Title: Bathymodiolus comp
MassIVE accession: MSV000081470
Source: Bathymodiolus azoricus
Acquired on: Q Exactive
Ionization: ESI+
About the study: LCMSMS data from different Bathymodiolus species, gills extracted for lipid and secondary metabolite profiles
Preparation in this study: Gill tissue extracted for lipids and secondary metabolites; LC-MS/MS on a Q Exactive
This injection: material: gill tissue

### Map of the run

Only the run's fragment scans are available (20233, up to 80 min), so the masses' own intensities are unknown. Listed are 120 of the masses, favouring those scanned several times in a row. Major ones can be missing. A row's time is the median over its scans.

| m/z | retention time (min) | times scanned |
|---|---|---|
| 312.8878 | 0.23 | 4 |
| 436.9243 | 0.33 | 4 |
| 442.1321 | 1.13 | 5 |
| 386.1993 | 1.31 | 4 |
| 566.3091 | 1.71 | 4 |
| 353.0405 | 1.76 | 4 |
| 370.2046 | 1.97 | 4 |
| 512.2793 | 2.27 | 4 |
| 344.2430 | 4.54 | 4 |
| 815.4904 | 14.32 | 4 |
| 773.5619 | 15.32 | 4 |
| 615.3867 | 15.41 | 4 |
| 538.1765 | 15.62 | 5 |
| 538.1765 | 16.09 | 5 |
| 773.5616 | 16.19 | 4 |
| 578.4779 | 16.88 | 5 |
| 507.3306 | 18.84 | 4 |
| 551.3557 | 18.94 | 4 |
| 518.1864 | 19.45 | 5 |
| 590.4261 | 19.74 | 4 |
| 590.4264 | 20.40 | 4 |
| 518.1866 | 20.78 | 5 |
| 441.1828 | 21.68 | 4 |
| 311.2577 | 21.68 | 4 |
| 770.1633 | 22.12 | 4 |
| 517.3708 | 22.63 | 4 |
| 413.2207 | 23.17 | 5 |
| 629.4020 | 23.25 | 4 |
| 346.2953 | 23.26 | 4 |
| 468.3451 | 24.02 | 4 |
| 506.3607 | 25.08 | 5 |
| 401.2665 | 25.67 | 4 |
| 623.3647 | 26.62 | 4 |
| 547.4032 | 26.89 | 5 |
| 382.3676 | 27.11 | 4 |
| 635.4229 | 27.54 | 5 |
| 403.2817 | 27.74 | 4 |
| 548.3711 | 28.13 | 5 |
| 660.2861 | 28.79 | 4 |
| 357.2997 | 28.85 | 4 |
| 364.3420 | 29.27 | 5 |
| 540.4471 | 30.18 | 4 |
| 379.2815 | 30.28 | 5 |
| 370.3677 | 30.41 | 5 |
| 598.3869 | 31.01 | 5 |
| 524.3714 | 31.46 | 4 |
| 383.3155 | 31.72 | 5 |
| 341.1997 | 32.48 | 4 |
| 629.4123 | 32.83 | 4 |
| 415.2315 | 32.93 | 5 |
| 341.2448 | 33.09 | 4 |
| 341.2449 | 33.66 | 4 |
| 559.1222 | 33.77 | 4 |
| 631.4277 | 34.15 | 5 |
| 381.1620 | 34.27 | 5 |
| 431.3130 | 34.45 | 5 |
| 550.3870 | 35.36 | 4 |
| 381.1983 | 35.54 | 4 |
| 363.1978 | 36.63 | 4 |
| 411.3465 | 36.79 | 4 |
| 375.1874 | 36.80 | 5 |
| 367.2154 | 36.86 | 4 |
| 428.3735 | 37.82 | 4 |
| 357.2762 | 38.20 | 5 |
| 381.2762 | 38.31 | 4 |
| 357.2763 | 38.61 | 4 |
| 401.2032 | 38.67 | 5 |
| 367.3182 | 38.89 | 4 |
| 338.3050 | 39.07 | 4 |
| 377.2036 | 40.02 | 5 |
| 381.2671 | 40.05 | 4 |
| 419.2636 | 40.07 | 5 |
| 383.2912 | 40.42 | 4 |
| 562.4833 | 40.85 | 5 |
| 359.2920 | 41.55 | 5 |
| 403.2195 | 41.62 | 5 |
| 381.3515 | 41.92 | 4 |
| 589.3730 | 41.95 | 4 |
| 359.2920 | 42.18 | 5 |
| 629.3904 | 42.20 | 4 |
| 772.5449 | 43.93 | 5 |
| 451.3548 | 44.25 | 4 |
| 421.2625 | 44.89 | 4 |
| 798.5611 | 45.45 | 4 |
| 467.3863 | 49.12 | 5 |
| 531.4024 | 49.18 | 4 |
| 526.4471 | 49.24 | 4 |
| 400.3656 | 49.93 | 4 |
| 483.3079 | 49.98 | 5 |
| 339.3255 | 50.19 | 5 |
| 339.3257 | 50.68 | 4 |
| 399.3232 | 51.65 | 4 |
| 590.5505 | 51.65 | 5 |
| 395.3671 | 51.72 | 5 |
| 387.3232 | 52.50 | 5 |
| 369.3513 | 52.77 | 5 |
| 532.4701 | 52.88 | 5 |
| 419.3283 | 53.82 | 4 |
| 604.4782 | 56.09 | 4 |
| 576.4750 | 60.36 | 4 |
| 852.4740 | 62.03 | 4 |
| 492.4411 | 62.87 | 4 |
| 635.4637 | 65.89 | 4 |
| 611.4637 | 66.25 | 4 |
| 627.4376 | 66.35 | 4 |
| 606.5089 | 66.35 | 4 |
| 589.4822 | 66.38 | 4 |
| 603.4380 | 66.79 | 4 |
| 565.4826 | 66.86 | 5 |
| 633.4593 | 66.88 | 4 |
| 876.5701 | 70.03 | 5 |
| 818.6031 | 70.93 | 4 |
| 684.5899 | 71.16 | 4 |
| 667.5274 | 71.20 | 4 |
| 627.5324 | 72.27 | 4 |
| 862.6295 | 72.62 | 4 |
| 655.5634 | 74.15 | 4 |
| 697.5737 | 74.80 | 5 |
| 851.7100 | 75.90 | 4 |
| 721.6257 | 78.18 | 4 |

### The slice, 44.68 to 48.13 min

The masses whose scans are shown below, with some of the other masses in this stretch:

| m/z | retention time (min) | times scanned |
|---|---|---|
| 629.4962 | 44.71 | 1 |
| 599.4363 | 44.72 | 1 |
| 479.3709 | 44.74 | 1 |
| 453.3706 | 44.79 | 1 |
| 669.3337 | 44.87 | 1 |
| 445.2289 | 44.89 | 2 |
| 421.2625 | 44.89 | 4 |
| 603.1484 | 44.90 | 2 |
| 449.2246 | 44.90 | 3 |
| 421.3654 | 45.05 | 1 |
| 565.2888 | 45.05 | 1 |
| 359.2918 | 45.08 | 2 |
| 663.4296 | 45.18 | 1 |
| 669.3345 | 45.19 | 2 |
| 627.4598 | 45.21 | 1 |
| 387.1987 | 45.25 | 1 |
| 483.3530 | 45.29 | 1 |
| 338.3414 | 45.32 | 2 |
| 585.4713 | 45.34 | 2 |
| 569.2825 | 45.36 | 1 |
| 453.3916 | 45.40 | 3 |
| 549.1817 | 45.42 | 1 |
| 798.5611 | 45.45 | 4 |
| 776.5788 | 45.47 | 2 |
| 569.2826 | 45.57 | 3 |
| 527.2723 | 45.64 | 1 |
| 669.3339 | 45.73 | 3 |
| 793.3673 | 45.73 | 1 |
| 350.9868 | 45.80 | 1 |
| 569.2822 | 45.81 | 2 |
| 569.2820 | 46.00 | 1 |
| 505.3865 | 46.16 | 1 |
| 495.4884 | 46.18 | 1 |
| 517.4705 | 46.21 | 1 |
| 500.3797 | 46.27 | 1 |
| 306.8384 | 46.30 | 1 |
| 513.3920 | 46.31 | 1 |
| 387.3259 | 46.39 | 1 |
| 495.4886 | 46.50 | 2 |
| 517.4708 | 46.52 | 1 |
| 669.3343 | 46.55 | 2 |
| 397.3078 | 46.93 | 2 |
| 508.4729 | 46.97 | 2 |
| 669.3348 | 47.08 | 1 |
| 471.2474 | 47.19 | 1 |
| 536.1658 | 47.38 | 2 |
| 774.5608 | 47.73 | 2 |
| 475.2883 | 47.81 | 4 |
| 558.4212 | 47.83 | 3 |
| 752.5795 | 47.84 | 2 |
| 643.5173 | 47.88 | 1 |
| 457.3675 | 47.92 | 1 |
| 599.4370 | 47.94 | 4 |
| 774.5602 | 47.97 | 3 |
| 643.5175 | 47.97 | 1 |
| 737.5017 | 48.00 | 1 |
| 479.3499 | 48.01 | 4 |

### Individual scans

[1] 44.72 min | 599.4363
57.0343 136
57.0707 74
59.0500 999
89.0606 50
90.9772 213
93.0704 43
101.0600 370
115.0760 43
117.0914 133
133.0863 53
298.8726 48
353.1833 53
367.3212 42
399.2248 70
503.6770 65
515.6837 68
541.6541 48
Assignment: [M+H]+ of C30H62O11; a weak lead is CC(O)COC(C)COC(C)COC(C)COC(C)COCC(C)OCC(C)OCC(C)OCC(C)OCC(C)O or something close to it. Confidence 0.52. Likely class: Organooxygen compounds.
Peak assignments: m/z 399.2248 C17H35O10+; m/z 133.0863 C6H13O3+; m/z 117.0914 C6H13O2+; m/z 115.0760 C6H11O2+; m/z 101.0600 C5H9O2+; m/z 93.0704 C7H9+; m/z 89.0606 C4H9O2+; m/z 59.0500 C3H7O+; m/z 57.0707 C4H9+; m/z 57.0343 C3H5O+

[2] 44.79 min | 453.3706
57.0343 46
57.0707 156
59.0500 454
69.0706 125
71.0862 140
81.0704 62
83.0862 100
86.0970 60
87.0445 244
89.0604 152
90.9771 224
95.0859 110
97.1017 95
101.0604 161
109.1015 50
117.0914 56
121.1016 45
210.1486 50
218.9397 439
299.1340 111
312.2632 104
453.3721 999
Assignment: Small ions: 121.1016 C9H13+, 117.0914 C6H13O2+, 109.1015 C8H13+, 101.0604 C5H9O2+, 97.1017 C7H13+, 95.0859 C7H11+, 89.0604 C4H9O2+, 87.0445 C4H7O2+, 86.0970 C5H12N+, 83.0862 C6H11+, 81.0704 C6H9+, 71.0862 C5H11+, 69.0706 C5H9+.

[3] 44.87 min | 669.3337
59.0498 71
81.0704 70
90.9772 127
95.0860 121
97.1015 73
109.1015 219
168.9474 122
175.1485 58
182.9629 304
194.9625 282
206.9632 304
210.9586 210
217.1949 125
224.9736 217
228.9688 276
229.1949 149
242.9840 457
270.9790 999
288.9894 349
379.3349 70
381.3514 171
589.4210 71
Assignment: Small ions: 109.1015 C8H13+, 97.1015 C7H13+, 95.0860 C7H11+, 81.0704 C6H9+, 59.0498 C3H7O+.

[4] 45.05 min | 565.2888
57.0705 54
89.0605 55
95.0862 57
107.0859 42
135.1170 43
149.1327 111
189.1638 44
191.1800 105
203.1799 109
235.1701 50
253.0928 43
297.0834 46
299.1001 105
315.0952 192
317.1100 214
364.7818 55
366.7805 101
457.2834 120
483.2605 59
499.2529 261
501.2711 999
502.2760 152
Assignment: Small ions: 149.1327 C11H17+, 95.0862 C7H11+, 89.0605 C4H9O2+, 57.0705 C4H9+.

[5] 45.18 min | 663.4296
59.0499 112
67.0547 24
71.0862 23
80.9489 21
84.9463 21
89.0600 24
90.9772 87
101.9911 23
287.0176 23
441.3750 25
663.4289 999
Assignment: Small ions: 89.0600 C4H9O2+, 71.0862 C5H11+, 67.0547 C5H7+.

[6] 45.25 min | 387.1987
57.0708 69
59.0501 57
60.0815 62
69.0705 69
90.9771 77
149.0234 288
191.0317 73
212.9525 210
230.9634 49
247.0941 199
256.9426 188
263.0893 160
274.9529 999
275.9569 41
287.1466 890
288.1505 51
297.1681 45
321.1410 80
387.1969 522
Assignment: Small ions: 69.0705 C5H9+, 60.0815 C3H10N+.

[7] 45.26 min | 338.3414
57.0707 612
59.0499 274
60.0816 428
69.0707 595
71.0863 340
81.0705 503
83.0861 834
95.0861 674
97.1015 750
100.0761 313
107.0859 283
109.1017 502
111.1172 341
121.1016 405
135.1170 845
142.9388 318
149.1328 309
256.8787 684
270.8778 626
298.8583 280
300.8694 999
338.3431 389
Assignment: Composition C22H44NO+; not identified further. Possibly formed in the source. Confidence 0.99.
Peak assignments: m/z 338.3431 C22H44NO+ (precursor); m/z 149.1328 C11H17+; m/z 135.1170 C10H15+; m/z 121.1016 C9H13+; m/z 111.1172 C8H15+; m/z 109.1017 C8H13+; m/z 107.0859 C8H11+; m/z 100.0761 C5H10NO+; m/z 97.1015 C7H13+; m/z 95.0861 C7H11+; m/z 83.0861 C6H11+; m/z 81.0705 C6H9+; m/z 71.0863 C5H11+; m/z 69.0707 C5H9+; m/z 60.0816 C3H10N+; m/z 59.0499 C3H7O+; m/z 57.0707 C4H9+

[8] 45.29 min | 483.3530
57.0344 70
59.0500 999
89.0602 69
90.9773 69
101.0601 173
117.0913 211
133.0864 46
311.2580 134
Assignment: Likely PPG (8), CC(O)COC(C)COC(C)COC(C)COC(C)COC(C)COC(C)COC(C)CO or a close isomer (C24H50O9, [M+H]+). Confidence 0.80. Likely class: Organooxygen compounds.
Peak assignments: m/z 133.0864 C6H13O3+; m/z 117.0913 C6H13O2+; m/z 101.0601 C5H9O2+; m/z 89.0602 C4H9O2+; m/z 59.0500 C3H7O+; m/z 57.0344 C3H5O+
Structure candidates for C24H50O9 [M+H]+, most likely first: 23% PPG (8), CC(O)COC(C)COC(C)COC(C)COC(C)COC(C)COC(C)COC(C)CO; 13% CC(O)COC(C)COC(C)COC(C)COCC(C)OCC(C)OCC(C)OCC(C)O; 64% other

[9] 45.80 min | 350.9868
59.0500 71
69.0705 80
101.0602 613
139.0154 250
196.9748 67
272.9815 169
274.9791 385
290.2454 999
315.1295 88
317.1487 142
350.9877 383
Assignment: Small ions: 101.0602 C5H9O2+, 69.0705 C5H9+.

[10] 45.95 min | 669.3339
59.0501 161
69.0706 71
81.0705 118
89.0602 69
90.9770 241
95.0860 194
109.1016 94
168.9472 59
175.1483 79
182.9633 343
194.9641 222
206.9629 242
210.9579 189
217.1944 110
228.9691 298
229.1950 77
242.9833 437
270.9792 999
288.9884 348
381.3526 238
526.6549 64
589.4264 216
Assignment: Small ions: 109.1016 C8H13+, 95.0860 C7H11+, 89.0602 C4H9O2+, 81.0705 C6H9+, 69.0706 C5H9+.

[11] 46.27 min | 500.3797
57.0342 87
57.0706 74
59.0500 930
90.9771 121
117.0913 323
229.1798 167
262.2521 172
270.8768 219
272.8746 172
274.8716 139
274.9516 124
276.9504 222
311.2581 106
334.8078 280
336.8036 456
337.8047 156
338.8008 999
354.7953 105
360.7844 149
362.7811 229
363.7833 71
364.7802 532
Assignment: Composition C24H54NO9+; not identified further. Some main peaks are unassigned, so the spectrum may be mixed.

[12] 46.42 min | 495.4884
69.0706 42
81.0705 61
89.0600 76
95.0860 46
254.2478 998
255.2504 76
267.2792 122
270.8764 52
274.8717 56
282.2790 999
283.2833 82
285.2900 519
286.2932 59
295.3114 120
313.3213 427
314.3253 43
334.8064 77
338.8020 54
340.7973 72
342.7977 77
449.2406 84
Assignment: Ion C31H63N2O2+, likely [M+H]+ of C31H62N2O2; structure open. Confidence 0.93. Likely class: Fatty Acyls.
Peak assignments: m/z 313.3213 C19H41N2O+; m/z 295.3114 C19H39N2+; m/z 285.2900 C17H37N2O+; m/z 282.2790 C18H36NO+; m/z 254.2478 C16H32NO+; m/z 95.0860 C7H11+; m/z 81.0705 C6H9+; m/z 69.0706 C5H9+
Structure candidates for C31H62N2O2 [M+H]+, most likely first: 16% CCCCCCCCCCCCCC(=O)N(C)CCCN(C)C(=O)CCCCCCCCCCC (in silico); 84% other

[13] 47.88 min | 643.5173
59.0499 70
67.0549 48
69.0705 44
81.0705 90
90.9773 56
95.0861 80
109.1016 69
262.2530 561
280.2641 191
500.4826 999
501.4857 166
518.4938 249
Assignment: [M+H]+ of C36H71N2O5P; a weak lead is CCCCCCCCCC=CCCC=CC(O)C(COP(=O)(O)CCN)NC(=O)CCCCCCCCCCCCCCC or something close to it. Confidence 0.52. Likely class: Sphingolipids.
Peak assignments: m/z 518.4938 C34H64NO2+; m/z 500.4826 C34H62NO+; m/z 280.2641 C18H34NO+; m/z 262.2530 C18H32N+; m/z 109.1016 C8H13+; m/z 95.0861 C7H11+; m/z 81.0705 C6H9+; m/z 69.0705 C5H9+; m/z 67.0549 C5H7+; m/z 59.0499 C3H7O+
Structure candidates for C36H71N2O5P [M+H]+, most likely first: 38% CCCCCCCCCC=CCCC=CC(O)C(COP(=O)(O)CCN)NC(=O)CCCCCCCCCCCCCCC; 62% other

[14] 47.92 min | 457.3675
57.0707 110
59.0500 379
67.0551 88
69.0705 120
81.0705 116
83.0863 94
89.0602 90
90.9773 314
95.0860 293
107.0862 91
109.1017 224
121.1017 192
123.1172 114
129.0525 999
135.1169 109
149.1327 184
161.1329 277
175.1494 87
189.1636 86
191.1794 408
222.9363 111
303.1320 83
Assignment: Ion C30H49O3+, likely [M+H]+ of C30H48O3; structure open. Confidence 0.95. Likely class: Prenol lipids.
Peak assignments: m/z 191.1794 C14H23+; m/z 189.1636 C14H21+; m/z 175.1494 C13H19+; m/z 161.1329 C12H17+; m/z 149.1327 C11H17+; m/z 135.1169 C10H15+; m/z 123.1172 C9H15+; m/z 121.1017 C9H13+; m/z 109.1017 C8H13+; m/z 107.0862 C8H11+; m/z 95.0860 C7H11+; m/z 83.0863 C6H11+; m/z 81.0705 C6H9+; m/z 69.0705 C5H9+; m/z 67.0551 C5H7+; m/z 59.0500 C3H7O+; m/z 57.0707 C4H9+
Structure candidates for C30H48O3 [M+H]+, most likely first: 12% Oleanolic acid, CC1(C)CCC2(C(=O)O)CCC3(C)C(=CCC4C5(C)CCC(O)C(C)(C)C5CCC43C)C2C1; 6% Dulcioic acid, CC1C(C(=O)O)CCC2(C)CCC3(C)C(=CCC4C5(C)CCC(O)C(C)(C)C5CCC43C)C12; 6% Oleanolic Acid (Caryophyllin), CC1(C)CC(C(=O)O)C2CCC3(C)C(=CCC4C5(C)CCC(O)C(C)(C)C5CCC43C)C2C1; 5% Katonic acid, CC1(C(=O)O)CCC2(C)CCC3(C)C(=CCC4C5(C)CCC(O)C(C)(C)C5CCC43C)C2C1; 5% Ursolic acid (Malol), CC1CC(C(=O)O)C2CCC3(C)C(=CCC4C5(C)CCC(O)C(C)(C)C5CCC43C)C2C1C; 66% other

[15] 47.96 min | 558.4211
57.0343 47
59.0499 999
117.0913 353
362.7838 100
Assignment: [M+NH4]+ of C27H56O10; best candidate, uncertain: PPG (9), CC(O)COC(C)COC(C)COC(C)COC(C)COC(C)COC(C)COC(C)COC(C)CO. Confidence 0.57. Likely class: Organooxygen compounds.
Peak assignments: m/z 117.0913 C6H13O2+; m/z 59.0499 C3H7O+; m/z 57.0343 C3H5O+
Structure candidates for C27H56O10 [M+NH4]+, most likely first: 57% PPG (9), CC(O)COC(C)COC(C)COC(C)COC(C)COC(C)COC(C)COC(C)COC(C)CO; 43% other

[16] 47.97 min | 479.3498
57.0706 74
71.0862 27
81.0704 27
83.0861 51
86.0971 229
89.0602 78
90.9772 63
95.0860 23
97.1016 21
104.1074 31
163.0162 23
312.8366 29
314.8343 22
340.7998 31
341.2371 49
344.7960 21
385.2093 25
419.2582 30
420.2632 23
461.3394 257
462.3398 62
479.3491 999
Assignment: Small ions: 104.1074 C5H14NO+, 97.1016 C7H13+, 95.0860 C7H11+, 89.0602 C4H9O2+, 86.0971 C5H12N+, 83.0861 C6H11+, 81.0704 C6H9+, 71.0862 C5H11+, 57.0706 C4H9+.

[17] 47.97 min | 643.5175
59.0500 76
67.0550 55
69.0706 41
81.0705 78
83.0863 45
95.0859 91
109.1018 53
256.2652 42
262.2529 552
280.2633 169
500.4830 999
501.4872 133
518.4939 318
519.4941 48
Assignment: [M+H]+ of C36H71N2O5P; a weak lead is CCCCCCCCCC=CCCC=CC(O)C(COP(=O)(O)CCN)NC(=O)CCCCCCCCCCCCCCC or something close to it. Confidence 0.52. Likely class: Sphingolipids.
Peak assignments: m/z 518.4939 C34H64NO2+; m/z 500.4830 C34H62NO+; m/z 280.2633 C18H34NO+; m/z 262.2529 C18H32N+; m/z 256.2652 C16H34NO+; m/z 109.1018 C8H13+; m/z 95.0859 C7H11+; m/z 83.0863 C6H11+; m/z 81.0705 C6H9+; m/z 69.0706 C5H9+; m/z 67.0550 C5H7+; m/z 59.0500 C3H7O+
Structure candidates for C36H71N2O5P [M+H]+, most likely first: 38% CCCCCCCCCC=CCCC=CC(O)C(COP(=O)(O)CCN)NC(=O)CCCCCCCCCCCCCCC; 62% other

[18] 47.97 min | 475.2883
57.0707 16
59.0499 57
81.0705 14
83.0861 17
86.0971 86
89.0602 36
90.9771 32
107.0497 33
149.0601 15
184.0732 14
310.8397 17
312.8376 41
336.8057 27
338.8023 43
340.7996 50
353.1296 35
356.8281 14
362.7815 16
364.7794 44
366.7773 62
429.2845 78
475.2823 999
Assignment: Neutral losses: CH2O2 to 429.2845. Small ions: 107.0497 C7H7O+, 89.0602 C4H9O2+, 86.0971 C5H12N+, 83.0861 C6H11+, 81.0705 C6H9+.

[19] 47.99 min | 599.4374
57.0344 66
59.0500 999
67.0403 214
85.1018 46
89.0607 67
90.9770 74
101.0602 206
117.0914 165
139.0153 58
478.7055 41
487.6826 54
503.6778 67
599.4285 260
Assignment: [M+H]+ of C30H62O11; a weak lead is CC(O)COC(C)COC(C)COC(C)COC(C)COCC(C)OCC(C)OCC(C)OCC(C)OCC(C)O or something close to it. Confidence 0.52. Likely class: Organooxygen compounds.
Peak assignments: m/z 117.0914 C6H13O2+; m/z 101.0602 C5H9O2+; m/z 89.0607 C4H9O2+; m/z 85.1018 C6H13+; m/z 59.0500 C3H7O+; m/z 57.0344 C3H5O+

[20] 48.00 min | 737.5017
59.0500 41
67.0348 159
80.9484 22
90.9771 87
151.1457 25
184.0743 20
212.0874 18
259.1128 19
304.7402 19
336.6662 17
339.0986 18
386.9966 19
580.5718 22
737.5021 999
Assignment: Best ion formula, uncertain: C36H74NaO13+. Another ion of the same compound would help confirm this.

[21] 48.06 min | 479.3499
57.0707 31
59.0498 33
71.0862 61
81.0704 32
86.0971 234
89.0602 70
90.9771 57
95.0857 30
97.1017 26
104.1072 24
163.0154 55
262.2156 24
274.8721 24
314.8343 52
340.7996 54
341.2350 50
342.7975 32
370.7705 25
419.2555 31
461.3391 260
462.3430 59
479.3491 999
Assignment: Small ions: 104.1072 C5H14NO+, 97.1017 C7H13+, 95.0857 C7H11+, 89.0602 C4H9O2+, 86.0971 C5H12N+, 81.0704 C6H9+, 71.0862 C5H11+, 59.0498 C3H7O+.

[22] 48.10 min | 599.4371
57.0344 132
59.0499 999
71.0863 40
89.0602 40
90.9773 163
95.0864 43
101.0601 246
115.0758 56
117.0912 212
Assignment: [M+H]+ of C30H62O11; a weak lead is CC(O)COC(C)COC(C)COC(C)COC(C)COCC(C)OCC(C)OCC(C)OCC(C)OCC(C)O or something close to it. Confidence 0.52. Likely class: Organooxygen compounds.
Peak assignments: m/z 117.0912 C6H13O2+; m/z 115.0758 C6H11O2+; m/z 101.0601 C5H9O2+; m/z 95.0864 C7H11+; m/z 89.0602 C4H9O2+; m/z 71.0863 C5H11+; m/z 59.0499 C3H7O+; m/z 57.0344 C3H5O+

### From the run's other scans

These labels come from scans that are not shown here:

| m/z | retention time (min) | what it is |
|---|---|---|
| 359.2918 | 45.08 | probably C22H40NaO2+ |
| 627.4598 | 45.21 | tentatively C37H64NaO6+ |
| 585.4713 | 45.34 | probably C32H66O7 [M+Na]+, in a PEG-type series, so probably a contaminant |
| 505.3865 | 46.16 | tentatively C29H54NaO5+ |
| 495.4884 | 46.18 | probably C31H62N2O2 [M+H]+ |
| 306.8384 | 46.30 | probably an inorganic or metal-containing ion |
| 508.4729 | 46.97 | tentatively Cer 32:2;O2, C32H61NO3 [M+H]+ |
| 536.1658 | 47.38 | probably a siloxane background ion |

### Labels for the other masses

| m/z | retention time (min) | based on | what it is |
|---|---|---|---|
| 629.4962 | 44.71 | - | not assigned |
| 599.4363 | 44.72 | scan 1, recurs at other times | tentatively CC(O)COC(C)COC(C)COC(C)COC(C)COCC(C)OCC(C)OCC(C)OCC(C)OCC(C)O or an isomer, C30H62O11 [M+H]+, usually a lab contaminant (perhaps background, or a peak's tail) |
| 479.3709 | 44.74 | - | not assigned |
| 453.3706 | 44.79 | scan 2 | not assigned |
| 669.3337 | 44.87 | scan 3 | not assigned |
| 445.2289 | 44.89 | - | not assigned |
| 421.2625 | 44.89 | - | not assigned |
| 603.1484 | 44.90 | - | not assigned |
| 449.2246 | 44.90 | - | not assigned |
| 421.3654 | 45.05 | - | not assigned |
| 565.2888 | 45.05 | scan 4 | not assigned |
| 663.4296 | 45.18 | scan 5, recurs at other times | not assigned (perhaps background, or a peak's tail) |
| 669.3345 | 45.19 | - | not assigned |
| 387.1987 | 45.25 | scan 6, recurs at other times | not assigned (perhaps background, or a peak's tail) |
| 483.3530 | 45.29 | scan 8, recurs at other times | likely PPG (8) or an isomer, C24H50O9 [M+H]+, usually a lab contaminant (perhaps background, or a peak's tail) |
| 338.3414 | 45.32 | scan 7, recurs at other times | C22H44NO+ (perhaps background, or a peak's tail) |
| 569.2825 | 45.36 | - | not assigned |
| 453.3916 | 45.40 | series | probably an ethoxylated polymer, in a series 44.026 Da apart in neutral mass |
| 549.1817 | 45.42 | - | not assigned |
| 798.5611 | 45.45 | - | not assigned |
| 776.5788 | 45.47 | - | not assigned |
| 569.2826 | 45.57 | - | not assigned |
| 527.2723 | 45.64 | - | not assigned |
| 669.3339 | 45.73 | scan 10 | not assigned |
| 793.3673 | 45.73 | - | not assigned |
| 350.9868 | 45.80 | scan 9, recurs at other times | not assigned (perhaps background, or a peak's tail) |
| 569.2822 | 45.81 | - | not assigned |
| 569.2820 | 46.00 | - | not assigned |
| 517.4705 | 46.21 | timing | probably [M+Na]+ of the molecule that gives 495.4884 (C31H62N2O2) |
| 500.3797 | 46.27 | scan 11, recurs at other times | probably C24H54NO9+ (the spectrum may be mixed) (perhaps background, or a peak's tail) |
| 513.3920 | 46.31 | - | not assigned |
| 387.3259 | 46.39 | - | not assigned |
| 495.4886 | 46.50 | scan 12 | probably C31H62N2O2 [M+H]+ |
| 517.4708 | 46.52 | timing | probably [M+Na]+ of the molecule that gives 495.4886 (C31H62N2O2) |
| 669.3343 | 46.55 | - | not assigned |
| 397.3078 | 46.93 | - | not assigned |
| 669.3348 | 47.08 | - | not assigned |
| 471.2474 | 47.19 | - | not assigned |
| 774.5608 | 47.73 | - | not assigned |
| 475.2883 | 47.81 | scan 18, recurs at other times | not assigned (perhaps background, or a peak's tail) |
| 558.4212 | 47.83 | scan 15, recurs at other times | tentatively PPG (9), C27H56O10 [M+NH4]+, usually a lab contaminant (perhaps background, or a peak's tail) |
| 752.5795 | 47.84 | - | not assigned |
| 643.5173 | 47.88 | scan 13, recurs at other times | tentatively CCCCCCCCCC=CCCC=CC(O)C(COP(=O)(O)CCN)NC(=O)CCCCCCCCCCCCCCC or an isomer, C36H71N2O5P [M+H]+ (perhaps background, or a peak's tail) |
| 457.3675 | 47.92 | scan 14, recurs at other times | probably C30H48O3 [M+H]+ (perhaps background, or a peak's tail) |
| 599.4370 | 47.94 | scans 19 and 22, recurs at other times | tentatively CC(O)COC(C)COC(C)COC(C)COC(C)COCC(C)OCC(C)OCC(C)OCC(C)OCC(C)O or an isomer, C30H62O11 [M+H]+, usually a lab contaminant (perhaps background, or a peak's tail) |
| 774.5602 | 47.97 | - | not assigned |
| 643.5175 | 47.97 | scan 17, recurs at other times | tentatively CCCCCCCCCC=CCCC=CC(O)C(COP(=O)(O)CCN)NC(=O)CCCCCCCCCCCCCCC or an isomer, C36H71N2O5P [M+H]+ (perhaps background, or a peak's tail) |
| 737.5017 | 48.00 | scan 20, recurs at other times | tentatively C36H74NaO13+ (perhaps background, or a peak's tail) |
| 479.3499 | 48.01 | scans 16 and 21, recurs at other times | not assigned (perhaps background, or a peak's tail) |

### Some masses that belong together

- At 46.18 min, 2 masses probably come from one molecule, C31H62N2O2: 495.4884 [M+H]+ and 517.4705 [M+Na]+.
- At 46.50 min, 2 masses probably come from one molecule, C31H62N2O2: 495.4886 [M+H]+ and 517.4708 [M+Na]+.